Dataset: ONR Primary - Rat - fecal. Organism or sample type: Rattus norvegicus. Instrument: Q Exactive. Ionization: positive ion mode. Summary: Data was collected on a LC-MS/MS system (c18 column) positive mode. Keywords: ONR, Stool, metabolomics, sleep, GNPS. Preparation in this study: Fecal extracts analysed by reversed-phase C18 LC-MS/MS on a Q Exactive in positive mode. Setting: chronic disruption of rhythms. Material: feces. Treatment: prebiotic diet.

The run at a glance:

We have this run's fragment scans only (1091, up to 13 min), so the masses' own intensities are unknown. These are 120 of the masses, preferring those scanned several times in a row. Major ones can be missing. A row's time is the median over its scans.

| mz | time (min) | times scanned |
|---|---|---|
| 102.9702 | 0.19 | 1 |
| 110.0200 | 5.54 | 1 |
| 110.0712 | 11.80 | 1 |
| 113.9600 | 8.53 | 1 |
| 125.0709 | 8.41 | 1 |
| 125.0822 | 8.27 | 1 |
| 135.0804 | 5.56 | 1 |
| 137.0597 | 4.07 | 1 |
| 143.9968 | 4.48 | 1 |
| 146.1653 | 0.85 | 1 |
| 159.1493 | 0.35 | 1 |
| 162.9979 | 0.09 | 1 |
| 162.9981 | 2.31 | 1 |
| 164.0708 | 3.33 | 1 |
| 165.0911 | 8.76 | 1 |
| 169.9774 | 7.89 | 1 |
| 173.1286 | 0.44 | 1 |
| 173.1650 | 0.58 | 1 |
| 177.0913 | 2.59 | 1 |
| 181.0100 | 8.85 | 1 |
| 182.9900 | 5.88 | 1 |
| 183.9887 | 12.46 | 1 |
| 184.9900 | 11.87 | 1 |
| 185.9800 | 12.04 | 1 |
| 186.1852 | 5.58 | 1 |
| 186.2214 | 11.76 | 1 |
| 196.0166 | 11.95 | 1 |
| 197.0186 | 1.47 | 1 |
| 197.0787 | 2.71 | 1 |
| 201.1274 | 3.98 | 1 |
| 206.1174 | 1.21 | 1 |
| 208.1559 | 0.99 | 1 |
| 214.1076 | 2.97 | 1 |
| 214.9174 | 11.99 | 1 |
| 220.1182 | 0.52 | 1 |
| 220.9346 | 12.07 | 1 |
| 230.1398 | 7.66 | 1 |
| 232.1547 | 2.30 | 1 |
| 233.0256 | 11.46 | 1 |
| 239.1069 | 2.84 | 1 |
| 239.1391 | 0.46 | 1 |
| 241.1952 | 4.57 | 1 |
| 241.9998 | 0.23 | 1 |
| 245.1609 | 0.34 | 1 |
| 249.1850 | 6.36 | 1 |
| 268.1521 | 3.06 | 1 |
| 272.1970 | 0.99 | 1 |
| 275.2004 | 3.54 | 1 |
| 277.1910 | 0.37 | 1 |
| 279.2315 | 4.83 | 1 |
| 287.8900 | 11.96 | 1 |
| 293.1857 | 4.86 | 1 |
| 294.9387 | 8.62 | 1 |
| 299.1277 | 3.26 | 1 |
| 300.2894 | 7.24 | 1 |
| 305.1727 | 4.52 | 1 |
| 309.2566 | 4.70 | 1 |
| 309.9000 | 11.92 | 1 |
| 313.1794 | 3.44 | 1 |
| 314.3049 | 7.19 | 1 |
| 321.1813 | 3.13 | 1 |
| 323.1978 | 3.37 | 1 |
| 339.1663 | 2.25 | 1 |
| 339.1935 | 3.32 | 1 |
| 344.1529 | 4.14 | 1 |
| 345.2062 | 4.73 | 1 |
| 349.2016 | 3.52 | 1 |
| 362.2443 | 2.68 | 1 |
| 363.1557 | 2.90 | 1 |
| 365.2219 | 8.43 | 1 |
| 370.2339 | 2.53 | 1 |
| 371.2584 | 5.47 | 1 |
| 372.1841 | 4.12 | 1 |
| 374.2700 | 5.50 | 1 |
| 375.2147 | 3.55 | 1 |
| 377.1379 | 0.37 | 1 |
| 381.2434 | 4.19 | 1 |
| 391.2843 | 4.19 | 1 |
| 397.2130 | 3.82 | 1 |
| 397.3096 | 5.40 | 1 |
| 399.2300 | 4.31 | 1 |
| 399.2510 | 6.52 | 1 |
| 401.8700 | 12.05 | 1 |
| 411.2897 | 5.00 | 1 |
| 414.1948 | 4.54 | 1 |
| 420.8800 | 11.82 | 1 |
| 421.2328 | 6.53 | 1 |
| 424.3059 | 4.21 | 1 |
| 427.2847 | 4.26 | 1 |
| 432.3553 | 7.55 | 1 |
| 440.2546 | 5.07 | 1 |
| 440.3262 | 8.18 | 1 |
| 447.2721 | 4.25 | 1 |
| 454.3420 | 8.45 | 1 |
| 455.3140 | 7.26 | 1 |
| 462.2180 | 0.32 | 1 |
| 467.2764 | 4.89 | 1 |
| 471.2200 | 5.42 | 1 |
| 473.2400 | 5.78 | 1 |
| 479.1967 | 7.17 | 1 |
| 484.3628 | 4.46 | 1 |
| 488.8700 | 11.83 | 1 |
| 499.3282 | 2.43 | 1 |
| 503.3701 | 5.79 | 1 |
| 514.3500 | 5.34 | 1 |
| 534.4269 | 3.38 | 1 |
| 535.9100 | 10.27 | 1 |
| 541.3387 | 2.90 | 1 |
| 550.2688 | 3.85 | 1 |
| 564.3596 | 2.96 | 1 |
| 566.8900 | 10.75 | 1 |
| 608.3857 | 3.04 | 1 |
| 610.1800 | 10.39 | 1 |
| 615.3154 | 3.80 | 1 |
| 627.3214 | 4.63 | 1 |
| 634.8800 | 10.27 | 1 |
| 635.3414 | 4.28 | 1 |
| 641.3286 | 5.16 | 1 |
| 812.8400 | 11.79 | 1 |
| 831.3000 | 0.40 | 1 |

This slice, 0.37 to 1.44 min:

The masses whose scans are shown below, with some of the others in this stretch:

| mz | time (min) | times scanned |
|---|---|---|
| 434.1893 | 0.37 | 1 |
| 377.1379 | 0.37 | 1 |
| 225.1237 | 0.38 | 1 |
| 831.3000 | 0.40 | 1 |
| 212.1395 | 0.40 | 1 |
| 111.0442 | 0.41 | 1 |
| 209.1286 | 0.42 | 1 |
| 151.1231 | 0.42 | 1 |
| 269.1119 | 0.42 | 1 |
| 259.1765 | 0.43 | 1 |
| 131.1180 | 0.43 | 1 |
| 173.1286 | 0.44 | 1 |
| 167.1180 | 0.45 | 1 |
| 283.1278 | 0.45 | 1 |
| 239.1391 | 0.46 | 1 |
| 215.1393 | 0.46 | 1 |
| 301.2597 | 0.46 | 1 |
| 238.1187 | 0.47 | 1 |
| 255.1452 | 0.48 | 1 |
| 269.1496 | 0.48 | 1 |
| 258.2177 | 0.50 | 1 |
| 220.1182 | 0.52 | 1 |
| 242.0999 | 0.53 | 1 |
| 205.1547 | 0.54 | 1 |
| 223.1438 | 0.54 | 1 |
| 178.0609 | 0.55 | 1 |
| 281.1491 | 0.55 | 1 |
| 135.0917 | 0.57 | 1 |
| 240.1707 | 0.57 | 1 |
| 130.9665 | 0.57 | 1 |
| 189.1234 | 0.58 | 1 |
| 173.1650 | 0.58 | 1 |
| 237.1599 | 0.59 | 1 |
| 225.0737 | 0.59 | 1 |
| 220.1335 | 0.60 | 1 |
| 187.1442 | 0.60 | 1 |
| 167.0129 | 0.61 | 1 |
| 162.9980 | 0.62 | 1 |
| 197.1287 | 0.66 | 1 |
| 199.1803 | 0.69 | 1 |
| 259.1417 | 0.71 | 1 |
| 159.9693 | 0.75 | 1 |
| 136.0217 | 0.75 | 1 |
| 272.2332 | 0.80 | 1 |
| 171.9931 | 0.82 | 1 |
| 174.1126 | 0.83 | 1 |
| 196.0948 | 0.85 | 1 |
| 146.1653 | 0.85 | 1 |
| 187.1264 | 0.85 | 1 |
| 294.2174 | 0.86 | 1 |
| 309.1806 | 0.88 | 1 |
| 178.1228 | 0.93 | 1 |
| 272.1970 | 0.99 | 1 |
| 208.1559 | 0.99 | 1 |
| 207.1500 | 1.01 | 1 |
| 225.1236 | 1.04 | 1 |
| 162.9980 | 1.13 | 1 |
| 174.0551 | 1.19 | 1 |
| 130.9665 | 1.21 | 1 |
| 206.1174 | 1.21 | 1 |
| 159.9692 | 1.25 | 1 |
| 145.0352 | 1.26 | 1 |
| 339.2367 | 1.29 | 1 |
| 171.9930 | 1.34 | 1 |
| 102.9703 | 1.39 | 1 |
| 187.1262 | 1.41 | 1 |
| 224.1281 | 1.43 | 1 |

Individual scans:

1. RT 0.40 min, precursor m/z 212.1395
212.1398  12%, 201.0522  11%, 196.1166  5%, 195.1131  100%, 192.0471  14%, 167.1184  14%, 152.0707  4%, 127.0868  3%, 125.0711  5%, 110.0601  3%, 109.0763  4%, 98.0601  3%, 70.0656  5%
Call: Composition C10H18N3O2+; not identified further.
Fragment ions: m/z 70.0656 C4H8N+ (C6H10N2O2 lost); m/z 109.0763 C6H9N2+ (C4H9NO2 lost); m/z 125.0711 C6H9N2O+ (C4H9NO lost); m/z 167.1184 C9H15N2O+ (CH3NO lost); m/z 195.1131 C10H15N2O2+ (NH3 lost); m/z 212.1398 precursor

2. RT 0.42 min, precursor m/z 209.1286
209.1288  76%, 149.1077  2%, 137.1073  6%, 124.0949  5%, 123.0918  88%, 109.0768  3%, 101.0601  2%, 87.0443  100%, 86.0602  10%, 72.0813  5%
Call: Composition C11H17N2O2+; not identified further.
Fragment ions: m/z 72.0813 C4H10N+ (C7H7NO2 lost); m/z 86.0602 C4H8NO+ (C7H9NO lost); m/z 87.0443 C4H7O2+ (C7H10N2 lost); m/z 123.0918 C7H11N2+ (C4H6O2 lost); m/z 137.1073 C8H13N2+ (C3H4O2 lost); m/z 209.1288 precursor

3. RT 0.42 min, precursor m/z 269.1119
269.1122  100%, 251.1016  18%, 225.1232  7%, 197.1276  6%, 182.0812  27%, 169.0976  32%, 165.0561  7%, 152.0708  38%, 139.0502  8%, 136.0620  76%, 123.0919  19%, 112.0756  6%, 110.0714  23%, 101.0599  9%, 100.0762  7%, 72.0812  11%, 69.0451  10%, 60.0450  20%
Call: Neutral losses: H2O to 251.1016. By mass alone: 169.0976 C8H13N2O2+, 152.0708 C8H10NO2+, 139.0502 C6H7N2O2+, 136.0620 C5H6N5+, 123.0919 C7H11N2+, 112.0756 C6H10NO+, 110.0714 C5H8N3+, 101.0599 C5H9O2+, 100.0762 C5H10NO+, 72.0812 C4H10N+, 69.0451 C3H5N2+. Commonly read as 136.0620 (protonated adenine), 110.0714 (histidine immonium), though other structures fit.

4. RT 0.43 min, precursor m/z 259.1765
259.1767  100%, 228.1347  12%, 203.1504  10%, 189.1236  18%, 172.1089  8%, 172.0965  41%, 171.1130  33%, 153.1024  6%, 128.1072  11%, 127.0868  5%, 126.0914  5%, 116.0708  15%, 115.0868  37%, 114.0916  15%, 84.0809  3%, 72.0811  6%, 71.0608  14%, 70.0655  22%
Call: C11H23N4O3+; most likely C11H22N4O3 as [M+H]+. No structure assigned.
Ranked candidates for C11H22N4O3 [M+H]+: CCC(=O)NC(CCCNC(=NC)NC)C(=O)O (in silico): 0.15; other: 0.85
Fragment ions: m/z 70.0655 C4H8N+ (C7H15N3O3 lost); m/z 71.0608 C3H7N2+ (C8H16N2O3 lost); m/z 72.0811 C4H10N+ (C7H13N3O3 lost); m/z 84.0809 C5H10N+ (C6H13N3O3 lost); m/z 114.0916 C6H12NO+ (C5H11N3O2 lost); m/z 115.0868 C5H11N2O+ (C6H12N2O2 lost); m/z 116.0708 C5H10NO2+ (C6H13N3O lost); m/z 126.0914 C7H12NO+ (C4H11N3O2 lost); m/z 127.0868 C6H11N2O+ (C5H12N2O2 lost); m/z 128.1072 C7H14NO+ (C4H9N3O2 lost); m/z 153.1024 C8H13N2O+ (C3H10N2O2 lost); m/z 171.1130 C8H15N2O2+ (C3H8N2O lost); m/z 172.0965 C8H14NO3+ (C3H9N3 lost); m/z 172.1089 C7H14N3O2+ (C4H9NO lost); m/z 189.1236 C8H17N2O3+ (C3H6N2 lost); m/z 203.1504 C8H19N4O2+ (C3H4O lost); m/z 228.1347 C10H18N3O3+ (CH5N lost); m/z 259.1767 precursor

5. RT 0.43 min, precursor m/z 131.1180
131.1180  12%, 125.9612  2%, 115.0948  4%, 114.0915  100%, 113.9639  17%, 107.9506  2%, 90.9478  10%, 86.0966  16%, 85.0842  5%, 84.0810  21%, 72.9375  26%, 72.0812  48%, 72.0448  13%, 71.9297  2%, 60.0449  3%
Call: Composition C6H15N2O+; not identified further. May be an in-source fragment.
Fragment ions: m/z 72.0448 C3H6NO+ (C3H9N lost); m/z 72.0812 C4H10N+ (C2H5NO lost); m/z 84.0810 C5H10N+ (CH5NO lost); m/z 86.0966 C5H12N+ (CH3NO lost); m/z 114.0915 C6H12NO+ (NH3 lost); m/z 131.1180 precursor

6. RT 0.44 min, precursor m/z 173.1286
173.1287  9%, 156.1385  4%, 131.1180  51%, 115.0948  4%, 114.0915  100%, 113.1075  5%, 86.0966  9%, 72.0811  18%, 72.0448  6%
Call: Putatively N-(4-acetamidobutyl)acetamide (C8H16N2O2, [M+H]+): CC(=O)NCCCCNC(C)=O.
Fragment ions: m/z 72.0448 C3H6NO+ (C5H11NO lost); m/z 72.0811 C4H10N+ (C4H7NO2 lost); m/z 86.0966 C5H12N+ (C3H5NO2 lost); m/z 113.1075 C6H13N2+ (C2H4O2 lost); m/z 114.0915 C6H12NO+ from *CCCCNC(C)=O; m/z 131.1180 C6H15N2O+ (C2H2O lost); m/z 173.1287 precursor

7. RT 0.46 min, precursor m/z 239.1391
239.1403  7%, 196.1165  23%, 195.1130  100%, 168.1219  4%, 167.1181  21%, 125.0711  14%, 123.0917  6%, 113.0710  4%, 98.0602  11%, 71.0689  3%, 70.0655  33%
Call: Composition C12H19N2O3+; not identified further.
Fragment ions: m/z 70.0655 C4H8N+ (C8H11NO3 lost); m/z 98.0602 C5H8NO+ (C7H11NO2 lost); m/z 123.0917 C7H11N2+ (C5H8O3 lost); m/z 125.0711 C6H9N2O+ (C6H10O2 lost); m/z 167.1181 C9H15N2O+ (C3H4O2 lost); m/z 195.1130 C10H15N2O2+ (C2H4O lost); m/z 239.1403 precursor

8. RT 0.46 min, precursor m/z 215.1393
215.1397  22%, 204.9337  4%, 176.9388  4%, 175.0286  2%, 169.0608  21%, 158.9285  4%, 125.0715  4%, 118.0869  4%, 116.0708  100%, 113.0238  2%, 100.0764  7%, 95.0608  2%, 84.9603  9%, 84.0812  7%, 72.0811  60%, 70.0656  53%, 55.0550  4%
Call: Formula C10H18N2O3, ion [M+H]+. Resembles Valylproline (CC(C)C(N)C(=O)N1CCCC1C(=O)O) but not peak for peak; possibly an isomer.
Fragment ions: m/z 55.0550 C4H7+ (C6H12N2O3 lost); m/z 70.0656 C4H8N+ (C6H11NO3 lost); m/z 72.0811 C4H10N+ (C6H9NO3 lost); m/z 84.0812 C5H10N+ (C5H9NO3 lost); m/z 116.0708 C5H10NO2+ (C5H9NO lost); m/z 118.0869 C5H12NO2+ (C5H7NO lost); m/z 125.0715 C6H9N2O+ (C4H10O2 lost); m/z 215.1397 precursor

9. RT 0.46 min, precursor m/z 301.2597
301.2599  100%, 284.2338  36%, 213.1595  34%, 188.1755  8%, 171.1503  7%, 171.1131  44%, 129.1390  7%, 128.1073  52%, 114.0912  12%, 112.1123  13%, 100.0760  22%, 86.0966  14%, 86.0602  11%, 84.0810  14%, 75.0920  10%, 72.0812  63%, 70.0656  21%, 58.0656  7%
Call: C15H33N4O2+; most likely C15H32N4O2 as [M+H]+. No structure assigned.
Fragment ions: m/z 58.0656 C3H8N+; m/z 70.0656 C4H8N+; m/z 72.0812 C4H10N+; m/z 75.0920 C3H11N2+; m/z 84.0810 C5H10N+; m/z 86.0602 C4H8NO+; m/z 86.0966 C5H12N+; m/z 100.0760 C5H10NO+; m/z 112.1123 C7H14N+ (C8H19N3O2 lost); m/z 114.0912 C6H12NO+ (C9H21N3O lost); m/z 128.1073 C7H14NO+ (C8H19N3O lost); m/z 129.1390 C7H17N2+ (C8H16N2O2 lost); m/z 171.1131 C8H15N2O2+ (C7H18N2 lost); m/z 171.1503 C9H19N2O+ (C6H14N2O lost); m/z 188.1755 C9H22N3O+ (C6H11NO lost); m/z 213.1595 C11H21N2O2+ (C4H12N2 lost); m/z 284.2338 C15H30N3O2+ (NH3 lost); m/z 301.2599 precursor

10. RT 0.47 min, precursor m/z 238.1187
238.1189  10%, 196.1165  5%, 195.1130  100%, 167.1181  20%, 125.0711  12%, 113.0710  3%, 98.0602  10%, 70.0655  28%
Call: Composition C11H16N3O3+; not identified further.
Fragment ions: m/z 70.0655 C4H8N+ (C7H8N2O3 lost); m/z 98.0602 C5H8NO+ (C6H8N2O2 lost); m/z 125.0711 C6H9N2O+ (C5H7NO2 lost); m/z 167.1181 C9H15N2O+ (C2HNO2 lost); m/z 195.1130 C10H15N2O2+ (HNCO lost); m/z 238.1189 precursor

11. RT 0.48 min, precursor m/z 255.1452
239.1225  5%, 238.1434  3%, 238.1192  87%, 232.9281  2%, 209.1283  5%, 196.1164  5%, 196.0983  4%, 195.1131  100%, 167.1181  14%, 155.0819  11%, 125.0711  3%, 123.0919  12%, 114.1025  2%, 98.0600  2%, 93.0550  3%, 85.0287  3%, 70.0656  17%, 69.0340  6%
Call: C11H19N4O3+; most likely C11H18N4O3 as [M+H]+. No structure assigned.
Ranked candidates for C11H18N4O3 [M+H]+: NC(=O)NCCCC1NC(=O)C2CCCN2C1=O (in silico): 0.20; other: 0.80
Fragment ions: m/z 69.0340 C4H5O+ (C7H14N4O2 lost); m/z 70.0656 C4H8N+ (C7H11N3O3 lost); m/z 123.0919 C7H11N2+ (C4H8N2O3 lost); m/z 155.0819 C7H11N2O2+ (C4H8N2O lost); m/z 167.1181 C9H15N2O+ (C2H4N2O2 lost); m/z 195.1131 C10H15N2O2+ (CH4N2O lost); m/z 238.1192 C11H16N3O3+ (NH3 lost)

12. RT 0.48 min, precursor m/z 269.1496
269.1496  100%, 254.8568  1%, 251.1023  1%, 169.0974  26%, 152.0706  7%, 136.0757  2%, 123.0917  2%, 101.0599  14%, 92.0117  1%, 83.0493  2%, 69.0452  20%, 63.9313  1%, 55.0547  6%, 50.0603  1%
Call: Composition C13H21N2O4+; not identified further. Another ion of the same compound would help confirm this.
Fragment ions: m/z 55.0547 C4H7+; m/z 69.0452 C3H5N2+; m/z 83.0493 C5H7O+ (C8H14N2O3 lost); m/z 101.0599 C5H9O2+ (C8H12N2O2 lost); m/z 123.0917 C7H11N2+ (C6H10O4 lost); m/z 136.0757 C8H10NO+ (C5H11NO3 lost); m/z 152.0706 C8H10NO2+ (C5H11NO2 lost); m/z 169.0974 C8H13N2O2+ (C5H8O2 lost); m/z 269.1496 precursor

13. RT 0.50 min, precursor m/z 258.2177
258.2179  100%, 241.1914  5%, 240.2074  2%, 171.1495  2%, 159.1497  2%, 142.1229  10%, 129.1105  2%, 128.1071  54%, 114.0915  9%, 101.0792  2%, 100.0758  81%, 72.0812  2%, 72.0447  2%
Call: C13H28N3O2+; most likely C13H27N3O2 as [M+H]+. No structure assigned.
Ranked candidates for C13H27N3O2 [M+H]+: CCCC(=O)NCCCCNCCCNC(C)=O (in silico): 0.12; CCCC(=O)NCCCNCCCCNC(C)=O (in silico): 0.07; other: 0.81
Fragment ions: m/z 100.0758 C5H10NO+ (C8H18N2O lost); m/z 114.0915 C6H12NO+ (C7H16N2O lost); m/z 128.1071 C7H14NO+ (C6H14N2O lost); m/z 142.1229 C8H16NO+ (C5H12N2O lost); m/z 241.1914 C13H25N2O2+ (NH3 lost); m/z 258.2179 precursor

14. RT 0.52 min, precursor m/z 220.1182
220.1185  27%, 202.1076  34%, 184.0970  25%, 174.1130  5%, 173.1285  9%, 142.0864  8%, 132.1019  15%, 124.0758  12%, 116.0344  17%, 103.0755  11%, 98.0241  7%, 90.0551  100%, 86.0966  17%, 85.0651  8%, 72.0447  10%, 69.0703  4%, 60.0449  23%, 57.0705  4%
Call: Neutral formula C9H17NO5 ([M+H]+); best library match pantothenic acid, SMILES CC(C)(CO)C(O)C(=O)NCCC(=O)O.
Fragment ions: m/z 57.0705 C4H9+ (C5H9NO5 lost); m/z 69.0703 C5H9+ (C4H9NO5 lost); m/z 72.0447 C3H6NO+ (C6H12O4 lost); m/z 85.0651 C5H9O+ (C4H9NO4 lost); m/z 86.0966 C5H12N+ (C4H6O5 lost); m/z 90.0551 C3H8NO2+ (C6H10O3 lost); m/z 98.0241 C4H4NO2+; m/z 103.0755 C5H11O2+ from *C(O)C(C)(C)CO; m/z 116.0344 C4H6NO3+ from *C(=O)NCCC(=O)O; m/z 124.0758 C7H10NO+; m/z 142.0864 C7H12NO2+ (C2H6O3 lost); m/z 174.1130 C8H16NO3+ (CH2O2 lost); m/z 184.0970 C9H14NO3+ (2 H2O lost); m/z 202.1076 C9H16NO4+ (H2O lost); m/z 220.1185 precursor

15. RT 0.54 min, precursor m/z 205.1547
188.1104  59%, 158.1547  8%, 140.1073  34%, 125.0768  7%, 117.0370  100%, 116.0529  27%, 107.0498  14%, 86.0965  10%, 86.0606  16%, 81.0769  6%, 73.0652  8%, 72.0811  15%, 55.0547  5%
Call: Ion formula probably C9H21N2O3+. Another ion of the same compound would help confirm this.

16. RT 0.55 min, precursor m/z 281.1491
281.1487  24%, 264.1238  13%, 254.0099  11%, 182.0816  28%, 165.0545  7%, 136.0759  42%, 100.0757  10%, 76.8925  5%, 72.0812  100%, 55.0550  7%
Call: [M+H]+ of Val-Tyr (C14H20N2O4); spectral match. CC(C)C(N)C(=O)NC(Cc1ccc(O)cc1)C(=O)O.
Fragment ions: m/z 55.0550 C4H7+; m/z 72.0812 C4H10N+ valine immonium; m/z 136.0759 C8H10NO+ tyrosine immonium; m/z 165.0545 C9H9O3+ from *C(Cc1ccc(O)cc1)C(=O)O; m/z 182.0816 C9H12NO3+ from *NC(Cc1ccc(O)cc1)C(=O)O; m/z 281.1487 precursor

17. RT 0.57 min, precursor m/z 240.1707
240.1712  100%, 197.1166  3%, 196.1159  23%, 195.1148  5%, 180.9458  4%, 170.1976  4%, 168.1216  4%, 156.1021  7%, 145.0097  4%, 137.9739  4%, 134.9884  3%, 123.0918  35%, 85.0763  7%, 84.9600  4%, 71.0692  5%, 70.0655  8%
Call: Ion formula probably C12H22N3O2+. Another ion of the same compound would help confirm this.
Fragment ions: m/z 70.0655 C4H8N+ (C8H14N2O2 lost); m/z 85.0763 C4H9N2+ (C8H13NO2 lost); m/z 123.0918 C7H11N2+ (C5H11NO2 lost); m/z 156.1021 C8H14NO2+ (C4H8N2 lost); m/z 240.1712 precursor

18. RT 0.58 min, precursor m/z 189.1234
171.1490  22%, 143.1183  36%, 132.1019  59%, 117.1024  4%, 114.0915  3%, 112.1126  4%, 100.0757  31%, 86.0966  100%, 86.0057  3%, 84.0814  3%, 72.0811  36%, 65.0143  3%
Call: C8H17N2O3+; most likely C8H16N2O3 as [M+H]+. No structure assigned. Class: Carboxylic acids and derivatives.
Ranked candidates for C8H16N2O3 [M+H]+: Gly-Ile, CCC(C)C(NC(=O)CN)C(=O)O: 0.14; Gly-Leu, CC(C)CC(NC(=O)CN)C(=O)O: 0.07; other: 0.79
Fragment ions: m/z 72.0811 C4H10N+ (C4H7NO3 lost); m/z 86.0966 C5H12N+ (C3H5NO3 lost); m/z 100.0757 C5H10NO+ (C3H7NO2 lost); m/z 117.1024 C5H13N2O+ (C3H4O2 lost); m/z 132.1019 C6H14NO2+ (C2H3NO lost); m/z 143.1183 C7H15N2O+ (CH2O2 lost)

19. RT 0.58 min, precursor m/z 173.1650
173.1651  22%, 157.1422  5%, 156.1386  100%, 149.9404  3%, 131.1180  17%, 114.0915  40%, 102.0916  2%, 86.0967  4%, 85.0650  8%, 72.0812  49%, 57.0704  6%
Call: C9H21N2O+; most likely C9H20N2O as [M+H]+. No structure assigned.
Fragment ions: m/z 57.0704 C4H9+ (C5H12N2O lost); m/z 72.0812 C4H10N+ (C5H11NO lost); m/z 85.0650 C5H9O+ (C4H12N2 lost); m/z 86.0967 C5H12N+ (C4H9NO lost); m/z 114.0915 C6H12NO+ (C3H9N lost); m/z 131.1180 C6H15N2O+ (C3H6 lost); m/z 156.1386 C9H18NO+ (NH3 lost); m/z 173.1651 precursor

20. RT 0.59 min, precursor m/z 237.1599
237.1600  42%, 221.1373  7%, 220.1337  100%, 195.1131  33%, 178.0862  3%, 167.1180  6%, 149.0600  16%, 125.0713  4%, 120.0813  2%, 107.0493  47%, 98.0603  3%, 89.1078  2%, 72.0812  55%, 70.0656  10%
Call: [M+H]+ of C13H20N2O2; best candidate, uncertain: N-(4-aminobutyl)-3-(4-hydroxyphenyl)propanimidic acid, NCCCCNC(=O)CCc1ccc(O)cc1.
Ranked candidates for C13H20N2O2 [M+H]+: N-(4-aminobutyl)-3-(4-hydroxyphenyl)propanimidic acid, NCCCCNC(=O)CCc1ccc(O)cc1: 0.60; N-(4-aminobutyl)-3-(2-hydroxyphenyl)propanamide, NCCCCNC(=O)CCc1ccccc1O: 0.04; other: 0.36
Fragment ions: m/z 70.0656 C4H8N+ (C9H13NO2 lost); m/z 72.0812 C4H10N+ (C9H11NO2 lost); m/z 107.0493 C7H7O+ (C6H14N2O lost); m/z 125.0713 C6H9N2O+ (C7H12O lost); m/z 149.0600 C9H9O2+ (C4H12N2 lost); m/z 167.1180 C9H15N2O+ (C4H6O lost); m/z 195.1131 C10H15N2O2+ (C3H6 lost); m/z 220.1337 C13H18NO2+ (NH3 lost); m/z 237.1600 precursor

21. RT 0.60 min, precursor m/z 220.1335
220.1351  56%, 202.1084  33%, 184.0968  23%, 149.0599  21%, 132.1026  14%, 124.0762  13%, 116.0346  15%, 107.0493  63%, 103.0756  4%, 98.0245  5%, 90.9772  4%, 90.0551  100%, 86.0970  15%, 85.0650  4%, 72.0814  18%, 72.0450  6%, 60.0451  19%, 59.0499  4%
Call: Appears at about the same time as scan 20, and the two masses fit one molecule, C13H20N2O2, as [M+H]+ there and [M+H-NH3]+ here. The ion is then C13H18NO2+.
Fragment ions: m/z 60.0451 C2H6NO+ (C11H12O lost); m/z 72.0450 C3H6NO+ (C10H12O lost); m/z 72.0814 C4H10N+ (C9H8O2 lost); m/z 85.0650 C5H9O+ (C8H9NO lost); m/z 86.0970 C5H12N+ (C8H6O2 lost); m/z 90.0551 C3H8NO2+ (C10H10 lost); m/z 98.0245 C4H4NO2+ (C9H14 lost); m/z 103.0756 C5H11O2+ (C8H7N lost); m/z 107.0493 C7H7O+ (C6H11NO lost); m/z 124.0762 C7H10NO+ (C6H8O lost); m/z 132.1026 C6H14NO2+ (C7H4 lost); m/z 149.0599 C9H9O2+ (C4H9N lost); m/z 220.1351 precursor

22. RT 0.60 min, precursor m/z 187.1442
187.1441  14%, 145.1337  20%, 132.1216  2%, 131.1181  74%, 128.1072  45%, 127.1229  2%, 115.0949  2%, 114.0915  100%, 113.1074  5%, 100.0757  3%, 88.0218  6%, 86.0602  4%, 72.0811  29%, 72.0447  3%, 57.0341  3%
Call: C9H19N2O2+; most likely C9H18N2O2 as [M+H]+. No structure assigned.
Ranked candidates for C9H18N2O2 [M+H]+: N-(4-acetamidobutyl)propanamide, CCC(=O)NCCCCNC(C)=O (in silico): 0.23; other: 0.77
Fragment ions: m/z 72.0811 C4H10N+ (C5H9NO2 lost); m/z 113.1074 C6H13N2+ (C3H6O2 lost); m/z 114.0915 C6H12NO+ (C3H7NO lost); m/z 128.1072 C7H14NO+ (C2H5NO lost); m/z 131.1181 C6H15N2O+ (C3H4O lost); m/z 145.1337 C7H17N2O+ (C2H2O lost); m/z 187.1441 precursor

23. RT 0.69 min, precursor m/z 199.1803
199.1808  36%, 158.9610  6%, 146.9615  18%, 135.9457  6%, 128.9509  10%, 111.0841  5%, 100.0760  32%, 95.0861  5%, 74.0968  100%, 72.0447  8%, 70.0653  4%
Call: C11H23N2O+; most likely C11H22N2O as [M+H]+. No structure assigned.
Ranked candidates for C11H22N2O [M+H]+: 3-cyclohexyl-1,1-diethylurea, CCN(CC)C(=O)NC1CCCCC1: 0.18; other: 0.82
Fragment ions: m/z 72.0447 C3H6NO+ (C8H17N lost); m/z 74.0968 C4H12N+ (C7H11NO lost); m/z 95.0861 C7H11+ (C4H12N2O lost); m/z 100.0760 C5H10NO+ (C6H13N lost); m/z 199.1808 precursor

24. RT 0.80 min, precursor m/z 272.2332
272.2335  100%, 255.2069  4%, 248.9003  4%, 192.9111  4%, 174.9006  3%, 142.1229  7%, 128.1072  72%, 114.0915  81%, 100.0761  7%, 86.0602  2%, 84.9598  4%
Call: Composition C14H30N3O2+; not identified further.
Fragment ions: m/z 100.0761 C5H10NO+ (C9H20N2O lost); m/z 114.0915 C6H12NO+ (C8H18N2O lost); m/z 128.1072 C7H14NO+ (C7H16N2O lost); m/z 142.1229 C8H16NO+ (C6H14N2O lost); m/z 255.2069 C14H27N2O2+ (NH3 lost); m/z 272.2335 precursor

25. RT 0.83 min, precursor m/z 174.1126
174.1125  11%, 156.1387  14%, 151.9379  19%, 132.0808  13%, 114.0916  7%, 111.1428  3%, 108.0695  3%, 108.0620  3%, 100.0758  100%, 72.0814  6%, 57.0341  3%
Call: C8H16NO3+; most likely C8H15NO3 as [M+H]+. No structure assigned.
Ranked candidates for C8H15NO3 [M+H]+: methyl 3-morpholin-4-ylpropanoate, COC(=O)CCN1CCOCC1: 0.12; (4-methylmorpholin-2-yl) propanoate, CCC(=O)OC1CN(C)CCO1: 0.03; other: 0.85
Fragment ions: m/z 72.0814 C4H10N+ (C4H6O3 lost); m/z 100.0758 C5H10NO+ (C3H6O2 lost); m/z 114.0916 C6H12NO+ (C2H4O2 lost); m/z 174.1125 precursor

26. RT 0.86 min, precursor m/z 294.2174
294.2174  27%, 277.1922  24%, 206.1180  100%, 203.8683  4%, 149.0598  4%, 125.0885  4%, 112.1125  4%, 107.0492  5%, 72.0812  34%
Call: C16H28N3O2+; most likely C16H27N3O2 as [M+H]+. No structure assigned.
Ranked candidates for C16H27N3O2 [M+H]+: NCCCCNCCCNC(=O)CCc1ccc(O)cc1 (in silico): 0.19; NCCCNCCCCNC(=O)CCc1ccc(O)cc1 (in silico): 0.05; other: 0.76
Fragment ions: m/z 72.0812 C4H10N+; m/z 107.0492 C7H7O+ (C9H21N3O lost); m/z 112.1125 C7H14N+ (C9H14N2O2 lost); m/z 206.1180 C12H16NO2+ (C4H12N2 lost); m/z 277.1922 C16H25N2O2+ (NH3 lost); m/z 294.2174 precursor

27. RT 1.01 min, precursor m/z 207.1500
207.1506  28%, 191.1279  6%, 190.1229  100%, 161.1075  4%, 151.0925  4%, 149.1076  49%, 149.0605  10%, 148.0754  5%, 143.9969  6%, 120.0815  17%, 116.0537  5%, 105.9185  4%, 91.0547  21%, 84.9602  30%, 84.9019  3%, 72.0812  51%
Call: C12H19N2O+; most likely C12H18N2O as [M+H]+. No structure assigned.
Ranked candidates for C12H18N2O [M+H]+: N-(4-aminobutyl)-2-phenylacetamide, NCCCCNC(=O)Cc1ccccc1 (in silico): 0.22; other: 0.78
Fragment ions: m/z 72.0812 C4H10N+ (C8H9NO lost); m/z 91.0547 C7H7+ (C5H12N2O lost); m/z 120.0815 C8H10N+ (C4H9NO lost); m/z 148.0754 C9H10NO+ (C3H9N lost); m/z 149.1076 C9H13N2+ (C3H6O lost); m/z 161.1075 C10H13N2+ (C2H6O lost); m/z 190.1229 C12H16NO+ (NH3 lost); m/z 207.1506 precursor

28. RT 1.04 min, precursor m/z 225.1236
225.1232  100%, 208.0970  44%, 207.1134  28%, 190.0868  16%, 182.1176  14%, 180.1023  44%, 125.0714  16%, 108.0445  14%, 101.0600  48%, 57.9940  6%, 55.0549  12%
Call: C11H17N2O3+; most likely C11H16N2O3 as [M+H]+. No structure assigned.
Ranked candidates for C11H16N2O3 [M+H]+: NC(=O)C1=CN(CCCCC(=O)O)C=CC1 (in silico): 0.19; 2-(3-carbamoyl-4H-pyridin-1-yl)-3-methylbutanoic acid, CC(C)C(C(=O)O)N1C=CCC(C(N)=O)=C1: 0.04; other: 0.77
Fragment ions: m/z 55.0549 C4H7+ (C7H10N2O3 lost); m/z 101.0600 C5H9O2+ (C6H8N2O lost); m/z 108.0445 C6H6NO+ (C5H11NO2 lost); m/z 125.0714 C6H9N2O+ (C5H8O2 lost); m/z 180.1023 C10H14NO2+ (CH3NO lost); m/z 182.1176 C10H16NO2+ (HNCO lost); m/z 190.0868 C11H12NO2+ (H2O + NH3 lost); m/z 207.1134 C11H15N2O2+ (H2O lost); m/z 208.0970 C11H14NO3+ (NH3 lost); m/z 225.1232 precursor

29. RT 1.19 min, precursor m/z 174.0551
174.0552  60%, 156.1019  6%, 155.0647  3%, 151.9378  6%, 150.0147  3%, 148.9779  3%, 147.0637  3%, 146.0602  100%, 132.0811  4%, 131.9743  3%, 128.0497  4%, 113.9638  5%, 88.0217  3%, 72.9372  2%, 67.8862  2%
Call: C10H8NO2+; most likely C10H7NO2 as [M+H]+. No structure assigned.
Ranked candidates for C10H7NO2 [M+H]+: 2-quinolinecarboxylic acid, O=C(O)c1ccc2ccccc2n1: 0.47; other: 0.53
Fragment ions: m/z 128.0497 C9H6N+ (CH2O2 lost); m/z 146.0602 C9H8NO+ (CO lost); m/z 174.0552 precursor

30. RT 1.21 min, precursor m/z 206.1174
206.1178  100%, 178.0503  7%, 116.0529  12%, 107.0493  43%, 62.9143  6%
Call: Ion formula probably C12H16NO2+.
Fragment ions: m/z 107.0493 C7H7O+ (C5H9NO lost); m/z 206.1178 precursor

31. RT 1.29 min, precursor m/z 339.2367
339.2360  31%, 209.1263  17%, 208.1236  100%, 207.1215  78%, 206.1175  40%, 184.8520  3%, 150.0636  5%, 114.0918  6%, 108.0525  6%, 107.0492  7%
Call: By mass alone: 114.0918 C6H12NO+, 107.0492 C7H7O+.

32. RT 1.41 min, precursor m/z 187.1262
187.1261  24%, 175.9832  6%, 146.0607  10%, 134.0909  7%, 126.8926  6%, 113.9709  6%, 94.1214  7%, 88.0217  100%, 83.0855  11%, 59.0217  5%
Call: Composition C9H19N2S+; not identified further.
Ranked candidates for C9H18N2S [M+H]+: 3-cyclohexyl-1,1-dimethylthiourea, CN(C)C(=S)NC1CCCCC1: 0.33; other: 0.67
Fragment ions: m/z 83.0855 C6H11+ (C3H8N2S lost); m/z 88.0217 C3H6NS+ (C6H13N lost); m/z 187.1261 precursor

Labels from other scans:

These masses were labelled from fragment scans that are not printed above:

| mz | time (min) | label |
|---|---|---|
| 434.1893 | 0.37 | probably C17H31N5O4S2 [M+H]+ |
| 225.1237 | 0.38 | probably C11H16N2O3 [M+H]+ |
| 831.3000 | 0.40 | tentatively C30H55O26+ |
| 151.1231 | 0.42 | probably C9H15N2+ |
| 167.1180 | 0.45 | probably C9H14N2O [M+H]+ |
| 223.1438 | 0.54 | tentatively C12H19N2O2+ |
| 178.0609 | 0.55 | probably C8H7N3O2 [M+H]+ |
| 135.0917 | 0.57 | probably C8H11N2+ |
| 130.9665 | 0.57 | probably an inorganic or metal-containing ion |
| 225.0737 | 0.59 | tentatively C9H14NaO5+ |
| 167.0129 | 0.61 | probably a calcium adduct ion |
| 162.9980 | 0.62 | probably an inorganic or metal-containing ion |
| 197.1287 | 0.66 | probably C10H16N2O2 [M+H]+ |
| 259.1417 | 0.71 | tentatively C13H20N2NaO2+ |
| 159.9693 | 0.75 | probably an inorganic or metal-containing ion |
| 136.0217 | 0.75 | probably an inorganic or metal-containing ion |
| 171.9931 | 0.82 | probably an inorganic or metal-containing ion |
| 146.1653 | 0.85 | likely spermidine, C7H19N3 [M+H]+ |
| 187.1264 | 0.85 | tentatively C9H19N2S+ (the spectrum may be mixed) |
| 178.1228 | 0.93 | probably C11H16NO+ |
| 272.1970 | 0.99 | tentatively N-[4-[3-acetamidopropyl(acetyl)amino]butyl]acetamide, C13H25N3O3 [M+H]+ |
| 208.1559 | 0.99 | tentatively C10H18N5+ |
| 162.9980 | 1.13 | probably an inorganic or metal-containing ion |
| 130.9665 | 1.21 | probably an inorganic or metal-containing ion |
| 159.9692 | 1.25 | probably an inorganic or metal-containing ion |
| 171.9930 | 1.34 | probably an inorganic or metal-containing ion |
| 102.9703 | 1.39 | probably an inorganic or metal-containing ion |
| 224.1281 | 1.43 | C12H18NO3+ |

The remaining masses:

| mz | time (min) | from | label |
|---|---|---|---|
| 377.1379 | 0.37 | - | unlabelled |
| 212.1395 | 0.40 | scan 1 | C10H18N3O2+ |
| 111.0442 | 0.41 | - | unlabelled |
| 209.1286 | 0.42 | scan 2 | C11H17N2O2+ |
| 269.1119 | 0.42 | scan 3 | unlabelled |
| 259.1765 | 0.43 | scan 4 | probably C11H22N4O3 [M+H]+ |
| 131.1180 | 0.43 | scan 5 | C6H15N2O+ |
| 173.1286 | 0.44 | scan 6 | putatively N-(4-acetamidobutyl)acetamide, C8H16N2O2 [M+H]+ |
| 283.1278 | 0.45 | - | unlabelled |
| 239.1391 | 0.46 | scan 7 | C12H19N2O3+ |
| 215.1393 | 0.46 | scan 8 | tentatively Valylproline or an isomer, C10H18N2O3 [M+H]+ |
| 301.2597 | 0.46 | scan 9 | probably C15H32N4O2 [M+H]+ |
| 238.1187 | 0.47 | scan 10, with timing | probably [M+H-NH3]+ of the molecule that gives 255.1452 (C11H18N4O3) |
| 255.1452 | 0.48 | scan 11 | probably C11H18N4O3 [M+H]+ |
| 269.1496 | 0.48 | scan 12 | probably C13H21N2O4+ |
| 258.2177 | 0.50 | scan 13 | probably C13H27N3O2 [M+H]+ |
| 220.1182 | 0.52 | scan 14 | putatively pantothenic acid, C9H17NO5 [M+H]+ |
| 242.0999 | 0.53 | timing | probably [M+Na]+ of the molecule that gives 220.1182 (putatively pantothenic acid) |
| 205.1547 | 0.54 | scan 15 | tentatively C9H21N2O3+ |
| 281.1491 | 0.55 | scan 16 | putatively Val-Tyr, C14H20N2O4 [M+H]+ |
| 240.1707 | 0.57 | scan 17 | tentatively C12H22N3O2+ |
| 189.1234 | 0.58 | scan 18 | probably C8H16N2O3 [M+H]+ |
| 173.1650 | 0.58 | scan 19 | probably C9H20N2O [M+H]+ |
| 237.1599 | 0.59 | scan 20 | tentatively N-(4-aminobutyl)-3-(4-hydroxyphenyl)propanimidic acid, C13H20N2O2 [M+H]+ |
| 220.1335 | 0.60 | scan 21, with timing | probably [M+H-NH3]+ of the molecule that gives 237.1599 (C13H20N2O2) |
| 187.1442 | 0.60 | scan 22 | probably C9H18N2O2 [M+H]+ |
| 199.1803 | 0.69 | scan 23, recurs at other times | probably C11H22N2O [M+H]+ (perhaps background, or a peak's tail) |
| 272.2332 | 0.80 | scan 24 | C14H30N3O2+ |
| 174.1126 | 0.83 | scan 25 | probably C8H15NO3 [M+H]+ |
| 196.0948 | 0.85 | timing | probably [M+Na]+ of the molecule that gives 174.1126 (C8H15NO3) |
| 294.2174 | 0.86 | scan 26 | probably C16H27N3O2 [M+H]+ |
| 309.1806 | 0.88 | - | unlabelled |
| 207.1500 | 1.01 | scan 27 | probably C12H18N2O [M+H]+ |
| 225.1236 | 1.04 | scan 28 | probably C11H16N2O3 [M+H]+ |
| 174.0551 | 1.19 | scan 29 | probably C10H7NO2 [M+H]+ |
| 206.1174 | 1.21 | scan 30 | tentatively C12H16NO2+ |
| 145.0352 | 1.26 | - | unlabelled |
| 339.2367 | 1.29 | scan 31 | unlabelled |
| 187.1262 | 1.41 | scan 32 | C9H19N2S+ |

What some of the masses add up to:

- At 0.48 min, 2 masses probably come from one molecule, C11H18N4O3: 255.1452 [M+H]+ and 238.1187 [M+H-NH3]+.
- At 0.52 min, 2 masses probably come from one molecule, putatively pantothenic acid (C9H17NO5): 220.1182 [M+H]+ and 242.0999 [M+Na]+.
- At 0.59 min, 2 masses probably come from one molecule, tentatively N-(4-aminobutyl)-3-(4-hydroxyphenyl)propanimidic acid (C13H20N2O2): 237.1599 [M+H]+ and 220.1335 [M+H-NH3]+.
- At 0.83 min, 2 masses probably come from one molecule, C8H15NO3: 174.1126 [M+H]+ and 196.0948 [M+Na]+.